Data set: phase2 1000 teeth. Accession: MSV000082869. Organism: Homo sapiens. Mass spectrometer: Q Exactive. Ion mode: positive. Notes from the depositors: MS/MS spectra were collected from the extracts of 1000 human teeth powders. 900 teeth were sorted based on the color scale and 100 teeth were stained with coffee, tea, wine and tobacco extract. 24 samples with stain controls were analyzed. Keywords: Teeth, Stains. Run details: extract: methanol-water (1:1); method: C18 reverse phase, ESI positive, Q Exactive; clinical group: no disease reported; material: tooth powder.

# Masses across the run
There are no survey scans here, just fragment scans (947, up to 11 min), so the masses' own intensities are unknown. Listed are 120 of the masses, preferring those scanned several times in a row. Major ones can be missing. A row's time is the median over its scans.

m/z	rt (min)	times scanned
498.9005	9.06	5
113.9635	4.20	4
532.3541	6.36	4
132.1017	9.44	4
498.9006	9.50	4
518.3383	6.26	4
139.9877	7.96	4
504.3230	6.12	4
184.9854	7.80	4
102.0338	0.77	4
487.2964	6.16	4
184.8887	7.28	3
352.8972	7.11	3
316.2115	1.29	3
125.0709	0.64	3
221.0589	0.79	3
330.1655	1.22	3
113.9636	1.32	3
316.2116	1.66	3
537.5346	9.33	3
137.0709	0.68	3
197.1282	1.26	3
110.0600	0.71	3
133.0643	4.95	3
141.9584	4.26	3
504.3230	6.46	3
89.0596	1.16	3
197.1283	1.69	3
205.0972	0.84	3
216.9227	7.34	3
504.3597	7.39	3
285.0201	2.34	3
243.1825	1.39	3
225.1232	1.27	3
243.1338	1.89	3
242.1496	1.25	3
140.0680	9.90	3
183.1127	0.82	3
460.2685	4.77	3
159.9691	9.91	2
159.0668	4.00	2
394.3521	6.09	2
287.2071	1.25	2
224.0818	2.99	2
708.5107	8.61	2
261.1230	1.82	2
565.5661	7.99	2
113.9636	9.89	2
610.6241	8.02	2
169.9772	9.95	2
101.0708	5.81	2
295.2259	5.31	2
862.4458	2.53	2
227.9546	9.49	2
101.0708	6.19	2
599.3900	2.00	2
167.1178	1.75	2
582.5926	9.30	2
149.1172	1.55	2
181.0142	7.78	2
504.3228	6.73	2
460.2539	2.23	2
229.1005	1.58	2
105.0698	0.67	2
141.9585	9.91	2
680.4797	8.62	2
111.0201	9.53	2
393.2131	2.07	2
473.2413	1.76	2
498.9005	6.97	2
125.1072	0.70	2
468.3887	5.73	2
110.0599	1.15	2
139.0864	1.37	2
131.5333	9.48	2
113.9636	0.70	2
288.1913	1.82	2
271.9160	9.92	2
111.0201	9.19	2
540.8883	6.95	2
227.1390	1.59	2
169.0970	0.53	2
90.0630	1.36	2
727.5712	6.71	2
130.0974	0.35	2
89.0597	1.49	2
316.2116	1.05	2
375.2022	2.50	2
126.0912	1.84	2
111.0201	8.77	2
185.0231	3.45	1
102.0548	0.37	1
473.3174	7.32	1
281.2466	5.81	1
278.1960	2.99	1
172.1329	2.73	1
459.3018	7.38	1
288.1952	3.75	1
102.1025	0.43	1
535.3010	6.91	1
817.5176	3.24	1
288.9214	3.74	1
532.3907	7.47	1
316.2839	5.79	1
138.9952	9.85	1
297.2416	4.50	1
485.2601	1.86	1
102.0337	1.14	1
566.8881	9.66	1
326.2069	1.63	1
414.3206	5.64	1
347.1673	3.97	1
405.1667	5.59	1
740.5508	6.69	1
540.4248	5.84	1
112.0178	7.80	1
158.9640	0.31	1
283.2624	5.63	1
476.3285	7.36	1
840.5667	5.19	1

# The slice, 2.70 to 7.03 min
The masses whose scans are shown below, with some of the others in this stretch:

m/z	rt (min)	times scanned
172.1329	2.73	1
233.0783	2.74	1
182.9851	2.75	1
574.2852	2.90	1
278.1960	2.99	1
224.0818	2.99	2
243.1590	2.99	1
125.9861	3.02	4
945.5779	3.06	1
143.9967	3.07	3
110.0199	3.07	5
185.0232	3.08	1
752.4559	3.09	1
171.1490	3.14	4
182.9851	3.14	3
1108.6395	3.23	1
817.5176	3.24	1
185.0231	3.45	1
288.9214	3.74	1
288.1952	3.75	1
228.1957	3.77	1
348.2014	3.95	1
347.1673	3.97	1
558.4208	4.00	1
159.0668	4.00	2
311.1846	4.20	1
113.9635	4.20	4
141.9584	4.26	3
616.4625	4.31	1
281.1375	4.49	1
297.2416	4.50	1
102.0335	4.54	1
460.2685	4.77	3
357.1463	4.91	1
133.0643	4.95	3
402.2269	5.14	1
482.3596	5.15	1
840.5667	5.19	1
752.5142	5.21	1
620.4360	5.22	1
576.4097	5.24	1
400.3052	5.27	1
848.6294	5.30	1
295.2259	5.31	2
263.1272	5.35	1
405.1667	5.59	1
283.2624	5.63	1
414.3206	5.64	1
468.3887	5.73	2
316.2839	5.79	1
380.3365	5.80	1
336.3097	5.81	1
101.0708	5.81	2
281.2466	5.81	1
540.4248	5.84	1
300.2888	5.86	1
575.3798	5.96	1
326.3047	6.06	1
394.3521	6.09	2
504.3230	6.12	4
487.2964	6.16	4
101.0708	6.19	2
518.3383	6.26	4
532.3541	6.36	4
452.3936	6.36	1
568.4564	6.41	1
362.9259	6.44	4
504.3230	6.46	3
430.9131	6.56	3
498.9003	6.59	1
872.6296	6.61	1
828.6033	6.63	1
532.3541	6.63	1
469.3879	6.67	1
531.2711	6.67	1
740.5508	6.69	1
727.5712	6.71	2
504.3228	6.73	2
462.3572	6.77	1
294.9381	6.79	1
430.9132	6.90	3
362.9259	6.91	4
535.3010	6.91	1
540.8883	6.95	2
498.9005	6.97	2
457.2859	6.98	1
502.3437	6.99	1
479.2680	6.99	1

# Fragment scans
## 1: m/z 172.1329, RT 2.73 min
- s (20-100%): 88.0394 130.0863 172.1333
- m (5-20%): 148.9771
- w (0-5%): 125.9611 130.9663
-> Ion C9H18NO2+, likely [M+H]+ of C9H17NO2; structure open. (p = 0.82).
Peaks:
- m/z 172.1333 C9H18NO2+ (precursor)
- m/z 130.0863 C6H12NO2+ loss of C3H6
- m/z 88.0394 C3H6NO2+ loss of C6H12

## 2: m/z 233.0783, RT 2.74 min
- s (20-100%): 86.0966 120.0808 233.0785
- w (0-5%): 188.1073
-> Small ions: 86.0966 C5H12N+. Often a marker: 86.0966 (leucine or isoleucine immonium); isomers are possible. Candidate ion formulas, none certain: C9H17N2OS2+, score 0.10. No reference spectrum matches.

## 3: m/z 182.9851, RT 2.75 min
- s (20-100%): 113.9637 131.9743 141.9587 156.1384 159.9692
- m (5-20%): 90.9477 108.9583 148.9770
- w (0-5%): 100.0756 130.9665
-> Likely inorganic or metal-containing ion. (p = 0.80)

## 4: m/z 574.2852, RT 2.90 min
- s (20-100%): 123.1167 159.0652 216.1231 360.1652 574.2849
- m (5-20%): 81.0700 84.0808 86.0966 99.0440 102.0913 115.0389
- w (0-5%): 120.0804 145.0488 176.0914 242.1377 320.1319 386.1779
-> Tentative composition C27H44NO12+. (p = 0.78).
Peaks:
- m/z 574.2849 C27H44NO12+ (precursor)
- m/z 360.1652 C16H26NO8+
- m/z 242.1377 C12H20NO4+
- m/z 216.1231 C10H18NO4+
- m/z 176.0914 C7H14NO4+
- m/z 159.0652 C7H11O4+
- m/z 123.1167 C9H15+
- m/z 115.0389 C5H7O3+
- m/z 102.0913 C5H12NO+
- m/z 99.0440 C5H7O2+
- m/z 86.0966 C5H12N+
- m/z 84.0808 C5H10N+
- m/z 81.0700 C6H9+

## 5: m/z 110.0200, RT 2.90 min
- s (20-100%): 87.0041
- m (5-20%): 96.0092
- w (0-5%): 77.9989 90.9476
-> Likely inorganic or metal-containing ion. (p = 0.92)

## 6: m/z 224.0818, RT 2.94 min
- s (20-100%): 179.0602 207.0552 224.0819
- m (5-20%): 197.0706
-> [M+H]+ of C13H9N3O, probably phenazine-1-carboxamide, NC(=O)c1cccc2nc3ccccc3nc12. (p = 0.86). Class: Diazanaphthalenes.
Peaks:
- m/z 224.0819 C13H10N3O+ (precursor)
- m/z 207.0552 C13H7N2O+ loss of NH3
- m/z 197.0706 C12H9N2O+ loss of HCN
- m/z 179.0602 C12H7N2+ loss of CH3NO
Structure candidates for C13H9N3O [M+H]+, most likely first:
- 0.86 phenazine-1-carboxamide, NC(=O)c1cccc2nc3ccccc3nc12
- 0.14 other

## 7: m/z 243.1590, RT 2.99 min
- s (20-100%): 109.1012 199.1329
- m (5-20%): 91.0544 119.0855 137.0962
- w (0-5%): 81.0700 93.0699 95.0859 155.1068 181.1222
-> Candidate ion formulas, none certain: C13H23O4+, score 0.84. Top candidate: [M+H]+ of C13H22O4. Under C13H23O4+: assigned product ions: 199.1329 C11H19O3+, 137.0962 C9H13O+, 119.0855 C9H11+, 109.1012 C8H13+, 95.0859 C7H11+, 91.0544 C7H7+. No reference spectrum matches.

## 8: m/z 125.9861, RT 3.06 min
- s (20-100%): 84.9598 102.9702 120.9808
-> Reads as calcium adduct ion (CaC3H4NO2+). (p = 0.65)

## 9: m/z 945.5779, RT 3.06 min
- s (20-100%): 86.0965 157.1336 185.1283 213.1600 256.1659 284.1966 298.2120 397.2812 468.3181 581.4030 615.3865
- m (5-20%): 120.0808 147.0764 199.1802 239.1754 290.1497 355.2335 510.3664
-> Small ions: 157.1336 C8H17N2O+, 147.0764 C5H11N2O3+, 120.0808 C8H10N+, 86.0965 C5H12N+. Often a marker: 120.0808 (phenylalanine immonium), 86.0965 (leucine or isoleucine immonium); isomers are possible. Formula: undetermined. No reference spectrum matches.

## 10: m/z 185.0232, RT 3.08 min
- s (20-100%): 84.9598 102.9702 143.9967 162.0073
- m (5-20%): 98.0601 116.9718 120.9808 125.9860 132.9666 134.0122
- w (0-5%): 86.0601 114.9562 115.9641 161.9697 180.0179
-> Reads as calcium adduct ion (CaC5H9N2O3+). (p = 0.93)

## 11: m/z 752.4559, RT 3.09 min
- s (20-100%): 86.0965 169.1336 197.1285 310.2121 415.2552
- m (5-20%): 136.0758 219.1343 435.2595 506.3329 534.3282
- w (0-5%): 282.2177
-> Small ions: 136.0758 C8H10NO+, 86.0965 C5H12N+. Often a marker: 86.0965 (leucine or isoleucine immonium); isomers are possible. Formula: undetermined. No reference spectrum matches.

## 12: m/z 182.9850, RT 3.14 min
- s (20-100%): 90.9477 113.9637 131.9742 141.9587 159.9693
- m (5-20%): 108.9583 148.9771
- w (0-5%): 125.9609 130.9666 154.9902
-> Likely inorganic or metal-containing ion. (p = 0.80)

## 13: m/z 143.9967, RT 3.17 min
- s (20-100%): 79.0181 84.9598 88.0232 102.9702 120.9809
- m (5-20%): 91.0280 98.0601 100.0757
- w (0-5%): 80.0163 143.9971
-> Reads as calcium adduct ion (CaC3H6NO3+). (p = 0.58)

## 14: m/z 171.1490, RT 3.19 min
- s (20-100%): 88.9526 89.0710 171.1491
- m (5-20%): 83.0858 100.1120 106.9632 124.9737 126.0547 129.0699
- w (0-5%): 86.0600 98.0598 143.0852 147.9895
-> Ion C9H19N2O+, likely [M+H]+ of C9H18N2O; structure open.

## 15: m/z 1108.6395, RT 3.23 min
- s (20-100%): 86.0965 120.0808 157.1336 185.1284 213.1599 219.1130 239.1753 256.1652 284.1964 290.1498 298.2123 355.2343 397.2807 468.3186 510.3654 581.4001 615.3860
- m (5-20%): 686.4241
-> Small ions: 157.1336 C8H17N2O+, 120.0808 C8H10N+, 86.0965 C5H12N+. Often a marker: 120.0808 (phenylalanine immonium), 86.0965 (leucine or isoleucine immonium); isomers are possible. Formula: undetermined. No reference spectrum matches.

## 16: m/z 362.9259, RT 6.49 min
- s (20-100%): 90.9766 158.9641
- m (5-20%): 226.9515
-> Likely salt cluster ion. (p = 0.80)

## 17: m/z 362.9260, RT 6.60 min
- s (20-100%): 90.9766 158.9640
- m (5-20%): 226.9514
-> Likely salt cluster ion. (p = 0.80)

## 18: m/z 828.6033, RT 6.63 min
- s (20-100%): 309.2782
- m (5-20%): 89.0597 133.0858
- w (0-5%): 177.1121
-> [M+NH4]+ of C42H82O14; a weak lead is CCCCCCCCC=CCCCCCCCC(=O)OCCOCCOCCOCCOCCOCCOCCOCCOCCOCCOCCOCCO or something close to it. (p = 0.68).
Peaks:
- m/z 309.2782 C20H37O2+
- m/z 133.0858 C6H13O3+
- m/z 89.0597 C4H9O2+

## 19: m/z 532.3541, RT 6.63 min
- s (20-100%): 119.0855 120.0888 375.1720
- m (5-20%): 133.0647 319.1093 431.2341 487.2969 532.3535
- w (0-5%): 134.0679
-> Tentative composition C31H48NO6+. What was isolated is the M+2 isotope of that ion. (p = 0.66)

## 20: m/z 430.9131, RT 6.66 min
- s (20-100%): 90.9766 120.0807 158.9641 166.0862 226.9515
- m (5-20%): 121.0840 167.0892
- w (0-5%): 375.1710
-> Likely salt cluster ion. (p = 0.80)

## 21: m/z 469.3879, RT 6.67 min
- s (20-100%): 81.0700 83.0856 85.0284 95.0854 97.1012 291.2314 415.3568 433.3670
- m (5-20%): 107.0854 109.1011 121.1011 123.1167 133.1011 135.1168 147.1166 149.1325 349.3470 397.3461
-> Tentative composition C28H53O5+. This scan alone may not settle the call. (p = 0.72).
Peaks:
- m/z 433.3670 C28H49O3+ loss of 2 H2O
- m/z 415.3568 C28H47O2+ loss of 3 H2O
- m/z 397.3461 C28H45O+
- m/z 349.3470 C24H45O+ loss of C4H8O4
- m/z 149.1325 C11H17+
- m/z 147.1166 C11H15+
- m/z 135.1168 C10H15+
- m/z 133.1011 C10H13+
- m/z 123.1167 C9H15+
- m/z 121.1011 C9H13+
- m/z 109.1011 C8H13+
- m/z 107.0854 C8H11+
- m/z 97.1012 C7H13+
- m/z 95.0854 C7H11+
- m/z 85.0284 C4H5O2+
- m/z 83.0856 C6H11+
- m/z 81.0700 C6H9+

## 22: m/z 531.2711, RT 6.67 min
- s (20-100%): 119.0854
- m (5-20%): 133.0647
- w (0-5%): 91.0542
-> Ion C31H40NaO6+, likely [M+Na]+ of C31H40O6; structure open. This ion alone may not settle the call. (p = 0.78).
Peaks:
- m/z 133.0647 C9H9O+
- m/z 119.0854 C9H11+

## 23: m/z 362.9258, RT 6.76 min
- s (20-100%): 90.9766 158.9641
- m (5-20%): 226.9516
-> Likely salt cluster ion. (p = 0.80)

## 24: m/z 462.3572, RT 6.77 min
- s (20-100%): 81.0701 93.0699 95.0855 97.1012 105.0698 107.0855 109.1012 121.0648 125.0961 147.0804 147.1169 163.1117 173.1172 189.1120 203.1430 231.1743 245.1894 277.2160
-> Candidate ion formulas, none certain: C28H48NO4+, score 0.90. Top candidate: [M+H]+ of C28H47NO4. Under C28H48NO4+: peaks explained: 277.2160 C18H29O2+, 245.1894 C17H25O+, 231.1743 C16H23O+, 203.1430 C14H19O+, 189.1120 C9H17O4+, 173.1172 C9H17O3+, 163.1117 C11H15O+, 147.1169 C11H15+, 147.0804 C10H11O+, 125.0961 C8H13O+, 121.0648 C8H9O+, 109.1012 C8H13+, 107.0855 C8H11+, 105.0698 C8H9+, 97.1012 C7H13+, 95.0855 C7H11+, 93.0699 C7H9+, 81.0701 C6H9+. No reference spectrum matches.

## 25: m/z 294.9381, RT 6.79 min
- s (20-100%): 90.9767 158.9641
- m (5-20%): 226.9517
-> Likely salt cluster ion. (p = 0.80)

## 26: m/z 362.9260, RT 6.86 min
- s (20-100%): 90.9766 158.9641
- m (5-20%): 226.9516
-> Likely salt cluster ion. (p = 0.80)

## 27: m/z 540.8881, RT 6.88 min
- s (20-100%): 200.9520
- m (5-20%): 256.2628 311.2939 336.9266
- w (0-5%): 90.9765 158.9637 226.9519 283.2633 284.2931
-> Likely inorganic or metal-containing ion. (p = 0.80)

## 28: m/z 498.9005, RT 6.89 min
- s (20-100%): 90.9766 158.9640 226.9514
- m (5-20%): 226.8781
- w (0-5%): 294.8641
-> Likely salt cluster ion. (p = 0.96)

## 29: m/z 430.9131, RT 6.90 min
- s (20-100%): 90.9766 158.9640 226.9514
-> Likely salt cluster ion. (p = 0.84)

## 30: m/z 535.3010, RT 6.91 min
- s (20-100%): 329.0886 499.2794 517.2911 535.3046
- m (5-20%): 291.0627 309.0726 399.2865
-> Tentative composition C31H44NaO6+. This ion alone may not settle the call. (p = 0.50).
Peaks:
- m/z 535.3046 C31H44NaO6+ (precursor)
- m/z 517.2911 C31H42NaO5+ loss of H2O
- m/z 399.2865 C24H40NaO3+ loss of C7H4O3
- m/z 309.0726 C16H14NaO5+
- m/z 291.0627 C16H12NaO4+

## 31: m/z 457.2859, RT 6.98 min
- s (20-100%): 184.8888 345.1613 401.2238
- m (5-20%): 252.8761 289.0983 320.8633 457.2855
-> Tentative composition C28H42O3P+. This scan alone may not settle the call. (p = 0.68).
Peaks:
- m/z 457.2855 C28H42O3P+ (precursor)
- m/z 401.2238 C24H34O3P+ loss of C4H8
- m/z 345.1613 C20H26O3P+ loss of C8H16
- m/z 289.0983 C16H18O3P+ loss of C12H24
Structure candidates for C28H41O3P [M+H]+, most likely first:
- 0.17 CC(C)(C)c1cc(C(C)(C)C)c2op(O)oc3c(C(C)(C)C)cc(C(C)(C)C)cc3c2c1
- 0.83 other

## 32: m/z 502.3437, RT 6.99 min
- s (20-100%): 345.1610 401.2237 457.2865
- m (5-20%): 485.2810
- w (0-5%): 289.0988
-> Neutral losses: C2H7N to 457.2865. Candidate ion formulas, none certain: C30H49NO3P+, score 0.15. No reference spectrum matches.

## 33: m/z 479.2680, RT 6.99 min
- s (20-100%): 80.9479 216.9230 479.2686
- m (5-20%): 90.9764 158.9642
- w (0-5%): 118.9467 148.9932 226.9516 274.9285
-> Tentative composition C28H41NaO3P+. This ion alone may not settle the call.

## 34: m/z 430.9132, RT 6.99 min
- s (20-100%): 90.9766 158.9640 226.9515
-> Likely salt cluster ion. (p = 0.84)

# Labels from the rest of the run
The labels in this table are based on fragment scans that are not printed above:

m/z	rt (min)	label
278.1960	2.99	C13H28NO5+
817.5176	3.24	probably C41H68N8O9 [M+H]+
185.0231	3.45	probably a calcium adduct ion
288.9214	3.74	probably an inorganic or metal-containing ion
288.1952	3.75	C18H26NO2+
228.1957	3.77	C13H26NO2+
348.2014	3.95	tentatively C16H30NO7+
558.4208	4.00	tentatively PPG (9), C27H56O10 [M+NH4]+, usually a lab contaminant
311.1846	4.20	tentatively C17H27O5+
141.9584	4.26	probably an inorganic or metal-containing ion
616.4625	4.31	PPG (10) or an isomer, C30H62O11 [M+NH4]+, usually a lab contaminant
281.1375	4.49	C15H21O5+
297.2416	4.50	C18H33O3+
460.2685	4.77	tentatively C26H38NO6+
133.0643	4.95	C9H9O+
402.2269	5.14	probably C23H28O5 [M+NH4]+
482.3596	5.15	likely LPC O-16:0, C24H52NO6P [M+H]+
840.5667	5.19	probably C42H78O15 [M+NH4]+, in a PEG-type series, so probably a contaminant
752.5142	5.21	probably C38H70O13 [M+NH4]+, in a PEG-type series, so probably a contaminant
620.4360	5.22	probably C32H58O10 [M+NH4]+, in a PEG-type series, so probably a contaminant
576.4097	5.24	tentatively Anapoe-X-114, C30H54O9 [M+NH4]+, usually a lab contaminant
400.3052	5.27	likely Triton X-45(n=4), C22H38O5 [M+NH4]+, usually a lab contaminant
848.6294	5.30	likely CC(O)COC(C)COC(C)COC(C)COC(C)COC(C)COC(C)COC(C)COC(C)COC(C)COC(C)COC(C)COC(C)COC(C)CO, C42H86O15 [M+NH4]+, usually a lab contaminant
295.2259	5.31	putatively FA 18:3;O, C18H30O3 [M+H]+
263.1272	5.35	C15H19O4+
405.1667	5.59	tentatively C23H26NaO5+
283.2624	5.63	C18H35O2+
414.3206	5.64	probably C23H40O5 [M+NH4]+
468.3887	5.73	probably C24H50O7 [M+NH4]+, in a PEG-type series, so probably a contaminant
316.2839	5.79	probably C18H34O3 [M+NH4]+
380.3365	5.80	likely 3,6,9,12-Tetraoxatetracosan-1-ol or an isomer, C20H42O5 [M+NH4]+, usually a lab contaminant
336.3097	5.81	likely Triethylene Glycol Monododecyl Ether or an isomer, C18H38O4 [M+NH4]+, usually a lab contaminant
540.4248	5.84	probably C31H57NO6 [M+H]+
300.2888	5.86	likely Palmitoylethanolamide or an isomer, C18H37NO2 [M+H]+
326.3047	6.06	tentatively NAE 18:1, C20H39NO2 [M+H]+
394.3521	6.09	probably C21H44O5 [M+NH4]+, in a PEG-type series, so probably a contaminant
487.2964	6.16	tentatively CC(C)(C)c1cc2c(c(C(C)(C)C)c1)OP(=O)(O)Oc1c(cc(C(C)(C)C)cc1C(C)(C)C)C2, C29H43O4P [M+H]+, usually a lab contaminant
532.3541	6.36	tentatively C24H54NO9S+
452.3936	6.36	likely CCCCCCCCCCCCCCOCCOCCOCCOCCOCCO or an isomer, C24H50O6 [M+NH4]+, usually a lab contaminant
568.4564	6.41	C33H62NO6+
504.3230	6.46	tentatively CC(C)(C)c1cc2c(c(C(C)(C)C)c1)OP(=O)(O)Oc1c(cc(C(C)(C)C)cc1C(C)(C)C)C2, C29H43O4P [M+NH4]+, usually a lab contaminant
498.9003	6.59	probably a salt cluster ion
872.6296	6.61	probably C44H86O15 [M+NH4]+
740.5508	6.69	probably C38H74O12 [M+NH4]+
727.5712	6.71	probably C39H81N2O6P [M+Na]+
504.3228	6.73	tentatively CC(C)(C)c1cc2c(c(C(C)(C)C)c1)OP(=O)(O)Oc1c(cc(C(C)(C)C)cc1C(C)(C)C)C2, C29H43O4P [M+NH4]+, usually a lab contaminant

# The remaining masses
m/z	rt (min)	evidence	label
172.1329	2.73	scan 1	probably C9H17NO2 [M+H]+
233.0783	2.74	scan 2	unknown
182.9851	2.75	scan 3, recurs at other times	probably an inorganic or metal-containing ion (perhaps background, or a peak's tail)
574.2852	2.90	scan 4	tentatively C27H44NO12+
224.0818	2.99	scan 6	likely phenazine-1-carboxamide, C13H9N3O [M+H]+
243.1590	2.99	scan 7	unknown
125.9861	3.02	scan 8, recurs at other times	probably a calcium adduct ion (perhaps background, or a peak's tail)
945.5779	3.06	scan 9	unknown
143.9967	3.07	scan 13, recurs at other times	probably a calcium adduct ion (perhaps background, or a peak's tail)
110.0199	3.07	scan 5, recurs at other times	probably an inorganic or metal-containing ion (perhaps background, or a peak's tail)
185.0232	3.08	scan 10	probably a calcium adduct ion
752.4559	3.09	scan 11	unknown
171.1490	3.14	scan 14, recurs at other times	probably C9H18N2O [M+H]+ (perhaps background, or a peak's tail)
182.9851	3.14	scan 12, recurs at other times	probably an inorganic or metal-containing ion (perhaps background, or a peak's tail)
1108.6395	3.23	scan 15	unknown
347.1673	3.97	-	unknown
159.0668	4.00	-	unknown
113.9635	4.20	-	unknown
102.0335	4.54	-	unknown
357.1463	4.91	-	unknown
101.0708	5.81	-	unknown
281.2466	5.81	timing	probably [M+H-H2O]+ of the molecule that gives 316.2839 (C18H34O3)
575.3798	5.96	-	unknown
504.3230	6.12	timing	probably [M+NH4]+ of the molecule that gives 487.2964 (C29H43O4P), usually a lab contaminant
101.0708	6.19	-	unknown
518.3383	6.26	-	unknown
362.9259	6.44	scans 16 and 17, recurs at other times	probably a salt cluster ion (perhaps background, or a peak's tail)
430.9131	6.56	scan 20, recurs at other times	probably a salt cluster ion (perhaps background, or a peak's tail)
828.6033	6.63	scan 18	tentatively CCCCCCCCC=CCCCCCCCC(=O)OCCOCCOCCOCCOCCOCCOCCOCCOCCOCCOCCOCCO or an isomer, C42H82O14 [M+NH4]+, usually a lab contaminant
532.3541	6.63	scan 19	perhaps an isotope peak of C31H48NO6+
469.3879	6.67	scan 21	tentatively C28H53O5+
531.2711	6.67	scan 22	probably C31H40O6 [M+Na]+
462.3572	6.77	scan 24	unknown
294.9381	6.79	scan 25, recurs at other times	probably a salt cluster ion (perhaps background, or a peak's tail)
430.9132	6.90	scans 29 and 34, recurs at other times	probably a salt cluster ion (perhaps background, or a peak's tail)
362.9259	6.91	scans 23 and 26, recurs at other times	probably a salt cluster ion (perhaps background, or a peak's tail)
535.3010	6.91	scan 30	tentatively C31H44NaO6+
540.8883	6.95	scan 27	probably an inorganic or metal-containing ion
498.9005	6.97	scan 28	probably a salt cluster ion
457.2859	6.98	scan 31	tentatively C28H42O3P+
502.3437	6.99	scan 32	unknown
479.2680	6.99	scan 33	tentatively C28H41NaO3P+

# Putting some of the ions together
- At 5.79 min, 2 masses probably come from one molecule, C18H34O3: 316.2839 [M+NH4]+ and 281.2466 [M+H-H2O]+.
- At 6.16 min, 2 masses probably come from one molecule, tentatively CC(C)(C)c1cc2c(c(C(C)(C)C)c1)OP(=O)(O)Oc1c(cc(C(C)(C)C)cc1C(C)(C)C)C2 (C29H43O4P), usually a lab contaminant: 487.2964 [M+H]+ and 504.3230 [M+NH4]+.